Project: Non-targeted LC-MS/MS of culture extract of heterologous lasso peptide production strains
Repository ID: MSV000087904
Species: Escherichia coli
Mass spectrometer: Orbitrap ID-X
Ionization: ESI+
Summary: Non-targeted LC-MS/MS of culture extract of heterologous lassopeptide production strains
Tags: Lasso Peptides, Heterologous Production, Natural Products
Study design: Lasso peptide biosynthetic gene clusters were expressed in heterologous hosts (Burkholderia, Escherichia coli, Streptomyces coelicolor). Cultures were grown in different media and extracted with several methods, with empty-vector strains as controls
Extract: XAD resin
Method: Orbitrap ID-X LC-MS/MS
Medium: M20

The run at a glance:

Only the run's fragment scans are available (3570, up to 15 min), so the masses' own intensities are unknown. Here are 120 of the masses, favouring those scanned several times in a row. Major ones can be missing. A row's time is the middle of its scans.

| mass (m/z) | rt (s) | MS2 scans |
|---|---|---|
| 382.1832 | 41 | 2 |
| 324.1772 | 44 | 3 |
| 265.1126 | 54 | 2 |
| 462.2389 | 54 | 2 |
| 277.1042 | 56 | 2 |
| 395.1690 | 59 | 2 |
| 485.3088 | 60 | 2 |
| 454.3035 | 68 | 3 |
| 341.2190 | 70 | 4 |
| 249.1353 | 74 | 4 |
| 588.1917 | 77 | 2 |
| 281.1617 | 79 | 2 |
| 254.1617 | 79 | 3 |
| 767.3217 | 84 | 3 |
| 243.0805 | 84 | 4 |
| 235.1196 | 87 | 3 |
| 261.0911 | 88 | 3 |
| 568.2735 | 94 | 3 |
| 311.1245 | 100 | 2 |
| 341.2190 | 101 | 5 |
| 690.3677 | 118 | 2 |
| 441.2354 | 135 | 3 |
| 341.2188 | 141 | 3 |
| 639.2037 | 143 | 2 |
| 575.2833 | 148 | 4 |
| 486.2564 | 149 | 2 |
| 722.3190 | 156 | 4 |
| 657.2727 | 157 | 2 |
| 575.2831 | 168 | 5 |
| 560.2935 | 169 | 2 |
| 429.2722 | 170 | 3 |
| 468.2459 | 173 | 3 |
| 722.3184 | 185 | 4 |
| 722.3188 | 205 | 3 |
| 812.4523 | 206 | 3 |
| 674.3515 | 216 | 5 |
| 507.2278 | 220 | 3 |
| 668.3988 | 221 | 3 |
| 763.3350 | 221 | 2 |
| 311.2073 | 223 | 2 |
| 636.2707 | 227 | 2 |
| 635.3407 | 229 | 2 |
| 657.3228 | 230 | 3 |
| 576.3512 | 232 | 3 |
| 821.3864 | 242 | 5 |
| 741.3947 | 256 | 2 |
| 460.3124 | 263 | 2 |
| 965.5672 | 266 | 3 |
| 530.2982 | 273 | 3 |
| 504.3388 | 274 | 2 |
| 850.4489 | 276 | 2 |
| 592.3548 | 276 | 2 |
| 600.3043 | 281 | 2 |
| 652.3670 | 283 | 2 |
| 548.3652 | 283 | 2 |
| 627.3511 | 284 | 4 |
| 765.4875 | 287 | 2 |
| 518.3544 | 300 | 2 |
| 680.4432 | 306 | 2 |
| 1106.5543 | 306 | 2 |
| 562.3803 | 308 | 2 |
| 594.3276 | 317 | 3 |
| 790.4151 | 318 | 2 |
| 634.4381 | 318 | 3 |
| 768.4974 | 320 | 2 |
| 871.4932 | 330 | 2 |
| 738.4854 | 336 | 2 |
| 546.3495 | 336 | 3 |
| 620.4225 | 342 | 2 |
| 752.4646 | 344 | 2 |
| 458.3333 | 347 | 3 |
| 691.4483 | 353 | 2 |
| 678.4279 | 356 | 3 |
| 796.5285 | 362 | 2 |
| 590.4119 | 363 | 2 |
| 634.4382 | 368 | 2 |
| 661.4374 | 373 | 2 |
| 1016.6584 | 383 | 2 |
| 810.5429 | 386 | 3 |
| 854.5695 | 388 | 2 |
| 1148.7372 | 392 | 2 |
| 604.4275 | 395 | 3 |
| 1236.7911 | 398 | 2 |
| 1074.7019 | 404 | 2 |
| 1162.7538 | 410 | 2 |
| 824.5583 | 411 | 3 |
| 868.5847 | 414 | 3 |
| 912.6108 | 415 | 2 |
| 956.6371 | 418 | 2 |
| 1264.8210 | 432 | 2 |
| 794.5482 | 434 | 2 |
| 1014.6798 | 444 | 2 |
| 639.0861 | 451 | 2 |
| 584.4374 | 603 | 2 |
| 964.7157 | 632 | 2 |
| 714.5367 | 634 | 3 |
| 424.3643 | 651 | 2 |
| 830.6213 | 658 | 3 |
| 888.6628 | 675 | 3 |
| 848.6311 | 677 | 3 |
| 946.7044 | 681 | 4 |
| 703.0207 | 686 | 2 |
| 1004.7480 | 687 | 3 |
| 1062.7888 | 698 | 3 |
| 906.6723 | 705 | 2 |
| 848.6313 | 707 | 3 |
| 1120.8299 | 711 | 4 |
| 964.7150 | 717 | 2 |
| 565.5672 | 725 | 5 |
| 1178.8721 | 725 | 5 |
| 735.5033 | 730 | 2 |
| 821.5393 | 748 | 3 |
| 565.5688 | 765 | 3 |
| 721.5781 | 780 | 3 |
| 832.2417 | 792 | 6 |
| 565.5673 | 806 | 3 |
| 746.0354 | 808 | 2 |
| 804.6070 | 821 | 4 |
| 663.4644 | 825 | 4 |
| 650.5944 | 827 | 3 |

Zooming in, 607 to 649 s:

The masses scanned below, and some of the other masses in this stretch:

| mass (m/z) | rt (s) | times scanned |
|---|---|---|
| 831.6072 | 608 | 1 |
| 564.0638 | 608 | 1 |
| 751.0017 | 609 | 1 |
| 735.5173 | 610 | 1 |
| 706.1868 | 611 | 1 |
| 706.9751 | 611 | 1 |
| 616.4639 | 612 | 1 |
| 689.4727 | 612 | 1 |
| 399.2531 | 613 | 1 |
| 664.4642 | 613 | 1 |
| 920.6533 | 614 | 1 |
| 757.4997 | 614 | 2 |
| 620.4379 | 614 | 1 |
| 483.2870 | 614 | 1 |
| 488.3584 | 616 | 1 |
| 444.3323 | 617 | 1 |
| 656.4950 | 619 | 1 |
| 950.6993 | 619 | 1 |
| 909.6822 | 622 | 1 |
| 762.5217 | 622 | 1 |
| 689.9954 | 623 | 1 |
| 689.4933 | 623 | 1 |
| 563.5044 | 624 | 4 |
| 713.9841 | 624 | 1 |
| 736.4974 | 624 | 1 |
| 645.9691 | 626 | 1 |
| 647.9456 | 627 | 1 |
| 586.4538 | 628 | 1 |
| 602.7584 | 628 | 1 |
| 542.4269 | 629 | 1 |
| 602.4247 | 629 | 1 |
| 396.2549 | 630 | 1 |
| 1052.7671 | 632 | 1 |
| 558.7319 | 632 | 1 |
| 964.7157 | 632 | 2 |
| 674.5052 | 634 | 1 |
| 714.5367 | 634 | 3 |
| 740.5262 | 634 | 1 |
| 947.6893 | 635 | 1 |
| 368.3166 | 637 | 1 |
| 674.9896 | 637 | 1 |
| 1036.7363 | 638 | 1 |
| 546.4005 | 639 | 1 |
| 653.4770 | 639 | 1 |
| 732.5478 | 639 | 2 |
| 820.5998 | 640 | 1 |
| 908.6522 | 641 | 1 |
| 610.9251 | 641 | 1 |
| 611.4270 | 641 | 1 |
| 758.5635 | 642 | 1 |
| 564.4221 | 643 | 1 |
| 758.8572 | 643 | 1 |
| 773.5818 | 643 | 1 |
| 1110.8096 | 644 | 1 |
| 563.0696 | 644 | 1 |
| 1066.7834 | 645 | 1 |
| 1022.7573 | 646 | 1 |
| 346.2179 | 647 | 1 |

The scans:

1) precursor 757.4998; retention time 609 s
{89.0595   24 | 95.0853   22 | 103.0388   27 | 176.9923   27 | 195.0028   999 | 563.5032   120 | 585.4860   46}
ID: Likely formula C39H75O10P ([M+Na]+, ion C39H75NaO10P+). Class: Glycerophospholipids.
Annotated peaks:
- 195.0028: C3H9NaO6P+

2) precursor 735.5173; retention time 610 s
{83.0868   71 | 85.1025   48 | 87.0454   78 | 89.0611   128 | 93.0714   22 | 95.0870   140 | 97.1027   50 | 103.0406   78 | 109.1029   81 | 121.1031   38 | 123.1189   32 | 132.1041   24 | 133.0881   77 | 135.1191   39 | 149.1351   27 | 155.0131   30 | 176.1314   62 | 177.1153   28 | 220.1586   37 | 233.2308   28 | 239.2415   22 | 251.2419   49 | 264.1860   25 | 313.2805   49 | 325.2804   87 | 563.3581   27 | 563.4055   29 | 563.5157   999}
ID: Likely formula C39H75O10P ([M+H]+, ion C39H76O10P+). Class: Glycerophospholipids. This scan alone may not settle the call.
Annotated peaks:
- 563.5157: C33H72O4P+

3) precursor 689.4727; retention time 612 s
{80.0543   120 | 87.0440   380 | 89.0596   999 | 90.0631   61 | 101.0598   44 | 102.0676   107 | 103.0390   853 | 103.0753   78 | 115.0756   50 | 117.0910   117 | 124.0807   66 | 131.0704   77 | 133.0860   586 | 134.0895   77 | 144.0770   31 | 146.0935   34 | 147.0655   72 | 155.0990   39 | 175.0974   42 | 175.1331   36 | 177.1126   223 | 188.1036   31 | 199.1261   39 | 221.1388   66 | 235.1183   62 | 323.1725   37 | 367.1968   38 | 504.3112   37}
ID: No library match. No formula scored well. Fragments with one fitting formula: 147.0655 C6H11O4+, 131.0704 C6H11O3+, 117.0910 C6H13O2+, 115.0756 C6H11O2+, 103.0753 C5H11O2+, 103.0390 C4H7O3+, 89.0596 C4H9O2+, 87.0440 C4H7O2+.

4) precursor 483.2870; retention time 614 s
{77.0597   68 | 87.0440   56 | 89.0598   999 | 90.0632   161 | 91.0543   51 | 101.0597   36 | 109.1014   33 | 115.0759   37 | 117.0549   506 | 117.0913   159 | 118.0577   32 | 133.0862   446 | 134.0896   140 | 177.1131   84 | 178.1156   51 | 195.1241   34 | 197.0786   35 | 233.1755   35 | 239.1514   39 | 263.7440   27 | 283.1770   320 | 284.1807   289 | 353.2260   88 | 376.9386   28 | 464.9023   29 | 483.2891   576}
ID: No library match. No formula scored well. Fragments with one fitting formula: 117.0913 C6H13O2+, 117.0549 C5H9O3+, 91.0543 C7H7+, 89.0598 C4H9O2+, 87.0440 C4H7O2+, 77.0597 C3H9O2+.

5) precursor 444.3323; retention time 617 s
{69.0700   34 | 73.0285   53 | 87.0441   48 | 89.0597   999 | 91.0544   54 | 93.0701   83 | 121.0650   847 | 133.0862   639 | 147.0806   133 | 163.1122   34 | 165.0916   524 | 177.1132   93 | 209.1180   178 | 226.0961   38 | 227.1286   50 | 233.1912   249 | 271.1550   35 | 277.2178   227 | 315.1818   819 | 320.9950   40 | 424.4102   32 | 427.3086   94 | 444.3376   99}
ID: Likely CC(C)(C)CC(C)(C)c1ccc(OCCOCCOCCOCCOCCO)cc1 (C24H42O6, [M+NH4]+). Class: Benzene and substituted derivatives.
Structure candidates for C24H42O6 [M+NH4]+, most likely first:
- CC(C)(C)CC(C)(C)c1ccc(OCCOCCOCCOCCOCCO)cc1, p=0.76
- none of these, p=0.24
Annotated peaks:
- 227.1286: C12H19O4+
- 209.1180: C12H17O3+
- 165.0916: C10H13O2+
- 147.0806: C10H11O+
- 121.0650: C8H9O+
- 93.0701: C7H9+
- 91.0544: C7H7+
- 87.0441: C4H7O2+
- 73.0285: C3H5O2+

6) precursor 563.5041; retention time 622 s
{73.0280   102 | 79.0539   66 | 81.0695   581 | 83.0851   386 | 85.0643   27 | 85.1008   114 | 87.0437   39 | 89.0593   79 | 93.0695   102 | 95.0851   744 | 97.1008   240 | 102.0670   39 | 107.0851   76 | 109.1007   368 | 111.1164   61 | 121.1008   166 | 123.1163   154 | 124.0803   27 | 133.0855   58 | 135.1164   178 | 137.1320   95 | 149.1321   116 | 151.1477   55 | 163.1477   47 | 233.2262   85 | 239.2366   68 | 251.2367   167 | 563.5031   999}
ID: The ion is C36H67O4+. Class: Glycerolipids.
Annotated peaks:
- 563.5031: precursor
- 251.2367: C17H31O+
- 239.2366: C16H31O+
- 233.2262: C17H29+
- 163.1477: C12H19+
- 151.1477: C11H19+
- 149.1321: C11H17+
- 137.1320: C10H17+
- 135.1164: C10H15+
- 123.1163: C9H15+
- 121.1008: C9H13+
- 111.1164: C8H15+
- 109.1007: C8H13+
- 107.0851: C8H11+
- 97.1008: C7H13+
- 95.0851: C7H11+
- 93.0695: C7H9+
- 87.0437: C4H7O2+
- 85.1008: C6H13+
- 83.0851: C6H11+
- 81.0695: C6H9+
- 79.0539: C6H7+
- 73.0280: C3H5O2+

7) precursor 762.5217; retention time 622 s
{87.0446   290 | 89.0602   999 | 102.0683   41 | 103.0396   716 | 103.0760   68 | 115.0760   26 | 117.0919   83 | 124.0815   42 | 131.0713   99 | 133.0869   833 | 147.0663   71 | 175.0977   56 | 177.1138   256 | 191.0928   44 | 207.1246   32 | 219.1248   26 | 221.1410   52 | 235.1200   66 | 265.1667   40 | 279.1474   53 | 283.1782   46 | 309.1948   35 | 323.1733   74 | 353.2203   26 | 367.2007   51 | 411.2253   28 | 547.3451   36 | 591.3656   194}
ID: [M+NH4]+ of C36H72O15; a weak lead is CCCCCCCCCCOCCOCCOCCOCCOCCOCCOCCOCCOCCOCCOCCOCCOCC(=O)O or something close to it.
Annotated peaks:
- 131.0713: C6H11O3+
- 117.0919: C6H13O2+
- 103.0760: C5H11O2+
- 103.0396: C4H7O3+
- 89.0602: C4H9O2+
- 87.0446: C4H7O2+

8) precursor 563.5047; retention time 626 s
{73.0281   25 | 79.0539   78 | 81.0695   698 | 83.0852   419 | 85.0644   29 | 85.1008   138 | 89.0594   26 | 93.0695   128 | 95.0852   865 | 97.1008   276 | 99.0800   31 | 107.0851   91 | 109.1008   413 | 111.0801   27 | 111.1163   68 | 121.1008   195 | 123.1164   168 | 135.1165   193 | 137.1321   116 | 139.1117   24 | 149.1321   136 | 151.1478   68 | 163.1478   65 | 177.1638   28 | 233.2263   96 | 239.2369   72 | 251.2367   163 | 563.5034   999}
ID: The ion is C36H67O4+. Class: Glycerolipids.
Annotated peaks:
- 563.5034: precursor
- 251.2367: C17H31O+
- 239.2369: C16H31O+
- 233.2263: C17H29+
- 163.1478: C12H19+
- 151.1478: C11H19+
- 149.1321: C11H17+
- 137.1321: C10H17+
- 135.1165: C10H15+
- 123.1164: C9H15+
- 121.1008: C9H13+
- 111.1163: C8H15+
- 109.1008: C8H13+
- 107.0851: C8H11+
- 97.1008: C7H13+
- 95.0852: C7H11+
- 93.0695: C7H9+
- 85.1008: C6H13+
- 83.0852: C6H11+
- 81.0695: C6H9+
- 79.0539: C6H7+

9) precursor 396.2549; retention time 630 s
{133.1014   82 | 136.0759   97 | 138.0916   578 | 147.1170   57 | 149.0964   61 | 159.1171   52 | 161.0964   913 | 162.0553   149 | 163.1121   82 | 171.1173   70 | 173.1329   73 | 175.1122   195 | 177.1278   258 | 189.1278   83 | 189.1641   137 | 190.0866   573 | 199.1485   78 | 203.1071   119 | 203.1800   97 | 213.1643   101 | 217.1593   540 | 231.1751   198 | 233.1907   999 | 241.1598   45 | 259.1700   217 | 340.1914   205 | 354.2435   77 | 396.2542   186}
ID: Likely formula C25H33NO3 ([M+H]+, ion C25H34NO3+).
Annotated peaks:
- 396.2542: precursor
- 354.2435: C23H32NO2+ (loss of C2H2O)
- 340.1914: C21H26NO3+ (loss of C4H8)
- 259.1700: C17H23O2+
- 241.1598: C17H21O+
- 233.1907: C16H25O+
- 231.1751: C16H23O+
- 217.1593: C15H21O+
- 213.1643: C16H21+
- 203.1800: C15H23+
- 203.1071: C13H15O2+
- 199.1485: C15H19+
- 190.0866: C11H12NO2+
- 189.1641: C14H21+
- 189.1278: C13H17O+
- 177.1278: C12H17O+
- 175.1122: C12H15O+
- 173.1329: C13H17+
- 171.1173: C13H15+
- 163.1121: C11H15O+
- 162.0553: C9H8NO2+
- 161.0964: C11H13O+
- 159.1171: C12H15+
- 149.0964: C10H13O+
- 147.1170: C11H15+
- 138.0916: C8H12NO+
- 136.0759: C8H10NO+

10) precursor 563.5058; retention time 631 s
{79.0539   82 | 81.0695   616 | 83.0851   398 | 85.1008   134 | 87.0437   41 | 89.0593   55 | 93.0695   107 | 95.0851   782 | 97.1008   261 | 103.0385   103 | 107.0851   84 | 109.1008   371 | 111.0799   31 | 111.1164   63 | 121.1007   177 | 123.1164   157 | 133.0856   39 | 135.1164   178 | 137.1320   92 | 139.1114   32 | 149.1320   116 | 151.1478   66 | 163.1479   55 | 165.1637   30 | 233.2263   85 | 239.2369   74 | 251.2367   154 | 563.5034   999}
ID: Tentative composition C36H67O4+.
Annotated peaks:
- 563.5034: precursor
- 251.2367: C17H31O+
- 239.2369: C16H31O+
- 233.2263: C17H29+
- 163.1479: C12H19+
- 151.1478: C11H19+
- 149.1320: C11H17+
- 139.1114: C9H15O+
- 137.1320: C10H17+
- 135.1164: C10H15+
- 123.1164: C9H15+
- 121.1007: C9H13+
- 111.1164: C8H15+
- 109.1008: C8H13+
- 107.0851: C8H11+
- 103.0385: C4H7O3+
- 97.1008: C7H13+
- 95.0851: C7H11+
- 93.0695: C7H9+
- 87.0437: C4H7O2+
- 85.1008: C6H13+
- 83.0851: C6H11+
- 81.0695: C6H9+
- 79.0539: C6H7+

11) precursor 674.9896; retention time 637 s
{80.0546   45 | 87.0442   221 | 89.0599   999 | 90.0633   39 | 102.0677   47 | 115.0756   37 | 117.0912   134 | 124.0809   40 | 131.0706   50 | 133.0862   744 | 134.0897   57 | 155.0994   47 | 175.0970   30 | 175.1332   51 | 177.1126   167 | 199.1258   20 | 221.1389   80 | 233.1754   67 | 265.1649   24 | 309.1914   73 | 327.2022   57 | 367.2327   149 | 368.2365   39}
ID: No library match. No formula scored well. Fragments with one fitting formula: 131.0706 C6H11O3+, 117.0912 C6H13O2+, 89.0599 C4H9O2+, 87.0442 C4H7O2+.

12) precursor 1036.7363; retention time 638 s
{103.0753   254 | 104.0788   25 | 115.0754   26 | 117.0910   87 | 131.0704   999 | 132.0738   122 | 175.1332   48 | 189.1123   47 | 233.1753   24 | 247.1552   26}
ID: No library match. No formula scored well. Fragments with one fitting formula: 131.0704 C6H11O3+, 117.0910 C6H13O2+, 103.0753 C5H11O2+.

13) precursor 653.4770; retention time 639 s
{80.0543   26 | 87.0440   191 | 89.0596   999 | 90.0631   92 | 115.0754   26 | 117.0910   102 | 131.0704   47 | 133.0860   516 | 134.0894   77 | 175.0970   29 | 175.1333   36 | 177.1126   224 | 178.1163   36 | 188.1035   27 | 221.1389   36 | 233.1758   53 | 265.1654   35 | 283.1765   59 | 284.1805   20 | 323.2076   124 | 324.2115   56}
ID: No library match. No formula scored well. Fragments with one fitting formula: 117.0910 C6H13O2+, 89.0596 C4H9O2+, 87.0440 C4H7O2+.

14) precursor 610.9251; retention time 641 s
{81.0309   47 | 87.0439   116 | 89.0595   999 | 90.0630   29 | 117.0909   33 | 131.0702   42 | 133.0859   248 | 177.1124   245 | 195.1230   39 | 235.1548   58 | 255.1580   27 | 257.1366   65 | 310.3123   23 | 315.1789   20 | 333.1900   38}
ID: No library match. No formula scored well. Fragments with one fitting formula: 89.0595 C4H9O2+, 87.0439 C4H7O2+.

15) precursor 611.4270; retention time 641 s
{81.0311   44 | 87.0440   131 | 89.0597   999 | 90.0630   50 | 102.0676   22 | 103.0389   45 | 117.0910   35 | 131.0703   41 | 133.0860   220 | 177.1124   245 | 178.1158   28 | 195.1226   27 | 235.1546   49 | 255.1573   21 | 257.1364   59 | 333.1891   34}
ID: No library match. No formula scored well. Fragments with one fitting formula: 89.0597 C4H9O2+, 87.0440 C4H7O2+.

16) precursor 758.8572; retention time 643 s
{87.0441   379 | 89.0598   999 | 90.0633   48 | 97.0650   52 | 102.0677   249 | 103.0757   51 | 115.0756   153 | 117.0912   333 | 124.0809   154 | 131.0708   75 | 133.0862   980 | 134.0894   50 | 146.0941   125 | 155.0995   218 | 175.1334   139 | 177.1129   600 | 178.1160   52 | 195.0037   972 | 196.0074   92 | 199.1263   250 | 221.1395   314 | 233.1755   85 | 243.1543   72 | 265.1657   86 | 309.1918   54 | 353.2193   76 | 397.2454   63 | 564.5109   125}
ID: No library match. No formula scored well. Fragments with one fitting formula: 131.0708 C6H11O3+, 117.0912 C6H13O2+, 115.0756 C6H11O2+, 103.0757 C5H11O2+, 97.0650 C6H9O+, 89.0598 C4H9O2+, 87.0441 C4H7O2+.

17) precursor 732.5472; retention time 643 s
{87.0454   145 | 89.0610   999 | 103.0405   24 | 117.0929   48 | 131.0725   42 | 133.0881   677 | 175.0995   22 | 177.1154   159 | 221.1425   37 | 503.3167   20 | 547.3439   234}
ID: Tentative composition C36H78NO13+. Another ion of the same compound would help confirm this.

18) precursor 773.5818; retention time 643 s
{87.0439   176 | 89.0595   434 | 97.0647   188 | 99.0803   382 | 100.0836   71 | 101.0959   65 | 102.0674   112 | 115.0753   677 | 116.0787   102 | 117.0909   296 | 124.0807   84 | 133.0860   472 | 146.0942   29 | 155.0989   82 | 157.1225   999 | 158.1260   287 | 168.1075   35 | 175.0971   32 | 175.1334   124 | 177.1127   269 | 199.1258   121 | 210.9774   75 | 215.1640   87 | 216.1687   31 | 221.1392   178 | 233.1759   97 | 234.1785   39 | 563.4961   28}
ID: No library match. No formula scored well. Fragments with one fitting formula: 157.1225 C9H17O2+, 117.0909 C6H13O2+, 115.0753 C6H11O2+, 101.0959 C6H13O+, 99.0803 C6H11O+, 97.0647 C6H9O+, 89.0595 C4H9O2+, 87.0439 C4H7O2+.

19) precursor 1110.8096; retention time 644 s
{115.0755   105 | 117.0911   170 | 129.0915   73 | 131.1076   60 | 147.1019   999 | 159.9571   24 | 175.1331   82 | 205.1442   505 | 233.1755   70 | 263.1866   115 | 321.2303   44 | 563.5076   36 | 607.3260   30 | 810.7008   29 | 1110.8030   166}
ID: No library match. No formula scored well. Fragments with one fitting formula: 147.1019 C7H15O3+, 129.0915 C7H13O2+, 117.0911 C6H13O2+, 115.0755 C6H11O2+.

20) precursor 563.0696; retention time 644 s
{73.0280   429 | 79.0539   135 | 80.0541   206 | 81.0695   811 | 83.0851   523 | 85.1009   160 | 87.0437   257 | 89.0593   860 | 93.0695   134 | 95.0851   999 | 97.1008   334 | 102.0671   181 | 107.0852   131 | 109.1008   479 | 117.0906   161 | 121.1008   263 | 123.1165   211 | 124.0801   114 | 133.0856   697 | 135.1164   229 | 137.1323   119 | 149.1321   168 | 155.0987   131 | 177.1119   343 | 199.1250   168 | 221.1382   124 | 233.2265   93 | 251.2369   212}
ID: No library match. Formula candidates: C24H19O16+, score 0.44. Fragments with one fitting formula: 149.1321 C11H17+, 137.1323 C10H17+, 135.1164 C10H15+, 123.1165 C9H15+, 121.1008 C9H13+, 109.1008 C8H13+, 107.0852 C8H11+, 97.1008 C7H13+, 95.0851 C7H11+, 93.0695 C7H9+, 89.0593 C4H9O2+, 87.0437 C4H7O2+, 85.1009 C6H13+, 83.0851 C6H11+, 81.0695 C6H9+, 79.0539 C6H7+, 73.0280 C3H5O2+.

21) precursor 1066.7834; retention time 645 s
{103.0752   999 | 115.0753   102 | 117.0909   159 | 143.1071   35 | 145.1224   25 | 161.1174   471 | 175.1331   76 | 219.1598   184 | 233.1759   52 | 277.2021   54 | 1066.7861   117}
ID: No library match. No formula scored well. Fragments with one fitting formula: 161.1174 C8H17O3+, 117.0909 C6H13O2+, 115.0753 C6H11O2+, 103.0752 C5H11O2+.

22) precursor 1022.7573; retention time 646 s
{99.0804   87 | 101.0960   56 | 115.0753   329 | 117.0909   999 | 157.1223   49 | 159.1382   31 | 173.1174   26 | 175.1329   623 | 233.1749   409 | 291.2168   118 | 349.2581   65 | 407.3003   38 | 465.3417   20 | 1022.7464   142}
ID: Tentatively CC(O)COC(C)COC(C)COC(C)COC(C)COC(C)COC(C)COC(C)COC(C)COC(C)COC(C)COC(C)COC(C)COC(C)COC(C)COC(C)COC(C)CO (C51H104O18, [M+NH4]+).
Structure candidates for C51H104O18 [M+NH4]+, most likely first:
- CC(O)COC(C)COC(C)COC(C)COC(C)COC(C)COC(C)COC(C)COC(C)COC(C)COC(C)COC(C)COC(C)COC(C)COC(C)COC(C)COC(C)CO, p=0.59
- none of these, p=0.41
Annotated peaks:
- 1022.7464: precursor
- 349.2581: C18H37O6+
- 291.2168: C15H31O5+
- 233.1749: C12H25O4+
- 175.1329: C9H19O3+
- 157.1223: C9H17O2+
- 117.0909: C6H13O2+
- 115.0753: C6H11O2+
- 101.0960: C6H13O+
- 99.0804: C6H11O+

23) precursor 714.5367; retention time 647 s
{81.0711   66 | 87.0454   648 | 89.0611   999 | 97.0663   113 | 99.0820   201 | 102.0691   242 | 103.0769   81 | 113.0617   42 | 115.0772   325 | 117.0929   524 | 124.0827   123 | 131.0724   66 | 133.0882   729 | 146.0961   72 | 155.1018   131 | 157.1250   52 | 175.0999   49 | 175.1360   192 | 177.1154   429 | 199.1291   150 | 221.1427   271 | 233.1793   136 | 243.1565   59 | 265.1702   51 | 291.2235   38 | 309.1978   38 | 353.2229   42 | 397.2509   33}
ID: Tentative composition C36H76NO12+. Another ion of the same compound would help confirm this.

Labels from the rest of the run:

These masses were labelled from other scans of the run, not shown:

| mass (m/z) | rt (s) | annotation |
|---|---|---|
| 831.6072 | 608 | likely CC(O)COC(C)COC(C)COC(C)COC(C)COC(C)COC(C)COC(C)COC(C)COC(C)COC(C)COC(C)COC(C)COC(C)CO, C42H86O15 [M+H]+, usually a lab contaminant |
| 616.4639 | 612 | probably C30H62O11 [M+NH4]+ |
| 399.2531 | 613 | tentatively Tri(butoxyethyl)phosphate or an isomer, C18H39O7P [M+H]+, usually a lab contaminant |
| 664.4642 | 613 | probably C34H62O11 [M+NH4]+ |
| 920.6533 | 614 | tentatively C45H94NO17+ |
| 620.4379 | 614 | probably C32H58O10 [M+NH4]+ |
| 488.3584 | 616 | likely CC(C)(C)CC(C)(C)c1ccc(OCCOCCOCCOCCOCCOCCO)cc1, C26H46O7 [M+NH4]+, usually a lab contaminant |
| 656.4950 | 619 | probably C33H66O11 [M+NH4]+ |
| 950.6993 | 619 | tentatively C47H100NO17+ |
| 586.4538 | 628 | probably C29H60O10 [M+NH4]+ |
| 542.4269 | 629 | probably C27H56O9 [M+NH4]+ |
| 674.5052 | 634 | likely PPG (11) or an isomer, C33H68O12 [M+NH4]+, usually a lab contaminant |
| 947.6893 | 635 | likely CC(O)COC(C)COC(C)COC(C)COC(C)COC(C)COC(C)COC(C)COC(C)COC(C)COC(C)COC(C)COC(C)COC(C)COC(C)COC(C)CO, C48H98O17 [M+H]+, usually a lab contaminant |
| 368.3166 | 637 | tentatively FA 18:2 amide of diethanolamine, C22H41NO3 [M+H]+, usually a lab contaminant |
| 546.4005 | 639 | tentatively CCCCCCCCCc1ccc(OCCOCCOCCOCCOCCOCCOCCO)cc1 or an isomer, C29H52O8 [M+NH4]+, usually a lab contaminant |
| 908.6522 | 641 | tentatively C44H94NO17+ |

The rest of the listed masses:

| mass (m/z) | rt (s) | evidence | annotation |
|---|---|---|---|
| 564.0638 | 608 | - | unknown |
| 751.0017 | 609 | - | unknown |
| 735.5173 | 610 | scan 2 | probably C39H75O10P [M+H]+ |
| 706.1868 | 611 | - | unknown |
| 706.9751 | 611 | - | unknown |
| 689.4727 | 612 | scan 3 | unknown |
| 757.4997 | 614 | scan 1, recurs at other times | probably C39H75O10P [M+Na]+ (perhaps background, or a peak's tail) |
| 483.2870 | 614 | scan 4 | unknown |
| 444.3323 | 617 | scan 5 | likely CC(C)(C)CC(C)(C)c1ccc(OCCOCCOCCOCCOCCO)cc1, C24H42O6 [M+NH4]+, usually a lab contaminant |
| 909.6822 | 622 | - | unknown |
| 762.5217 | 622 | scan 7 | tentatively CCCCCCCCCCOCCOCCOCCOCCOCCOCCOCCOCCOCCOCCOCCOCCOCC(=O)O or an isomer, C36H72O15 [M+NH4]+, usually a lab contaminant |
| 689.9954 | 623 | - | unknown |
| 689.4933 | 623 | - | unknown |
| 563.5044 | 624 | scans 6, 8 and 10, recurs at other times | C36H67O4+ (perhaps background, or a peak's tail) |
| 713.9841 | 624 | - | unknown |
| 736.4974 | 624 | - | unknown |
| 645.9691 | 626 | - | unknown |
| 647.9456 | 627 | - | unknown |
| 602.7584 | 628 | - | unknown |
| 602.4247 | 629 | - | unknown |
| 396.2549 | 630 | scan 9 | probably C25H33NO3 [M+H]+ |
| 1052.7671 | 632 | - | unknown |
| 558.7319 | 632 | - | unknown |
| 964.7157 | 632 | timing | probably [M+NH4]+ of the molecule that gives 947.6893 (C48H98O17), usually a lab contaminant |
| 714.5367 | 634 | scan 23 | tentatively C36H76NO12+ |
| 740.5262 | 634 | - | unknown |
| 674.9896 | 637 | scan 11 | unknown |
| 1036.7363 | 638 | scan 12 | unknown |
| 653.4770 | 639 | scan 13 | unknown |
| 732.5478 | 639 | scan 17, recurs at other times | tentatively C36H78NO13+ (perhaps background, or a peak's tail) |
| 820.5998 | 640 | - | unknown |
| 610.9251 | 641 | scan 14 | unknown |
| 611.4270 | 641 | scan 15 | unknown |
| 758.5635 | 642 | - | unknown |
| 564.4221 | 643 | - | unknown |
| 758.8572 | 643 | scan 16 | unknown |
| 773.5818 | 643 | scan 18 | unknown |
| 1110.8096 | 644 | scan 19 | unknown |
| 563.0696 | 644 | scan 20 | unknown |
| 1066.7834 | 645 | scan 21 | unknown |
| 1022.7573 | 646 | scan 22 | tentatively CC(O)COC(C)COC(C)COC(C)COC(C)COC(C)COC(C)COC(C)COC(C)COC(C)COC(C)COC(C)COC(C)COC(C)COC(C)COC(C)COC(C)CO, C51H104O18 [M+NH4]+, usually a lab contaminant |
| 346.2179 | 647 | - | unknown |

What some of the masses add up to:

- At 635 s, 2 masses probably come from one molecule, likely CC(O)COC(C)COC(C)COC(C)COC(C)COC(C)COC(C)COC(C)COC(C)COC(C)COC(C)COC(C)COC(C)COC(C)COC(C)COC(C)CO (C48H98O17), usually a lab contaminant: 947.6893 [M+H]+ and 964.7157 [M+NH4]+.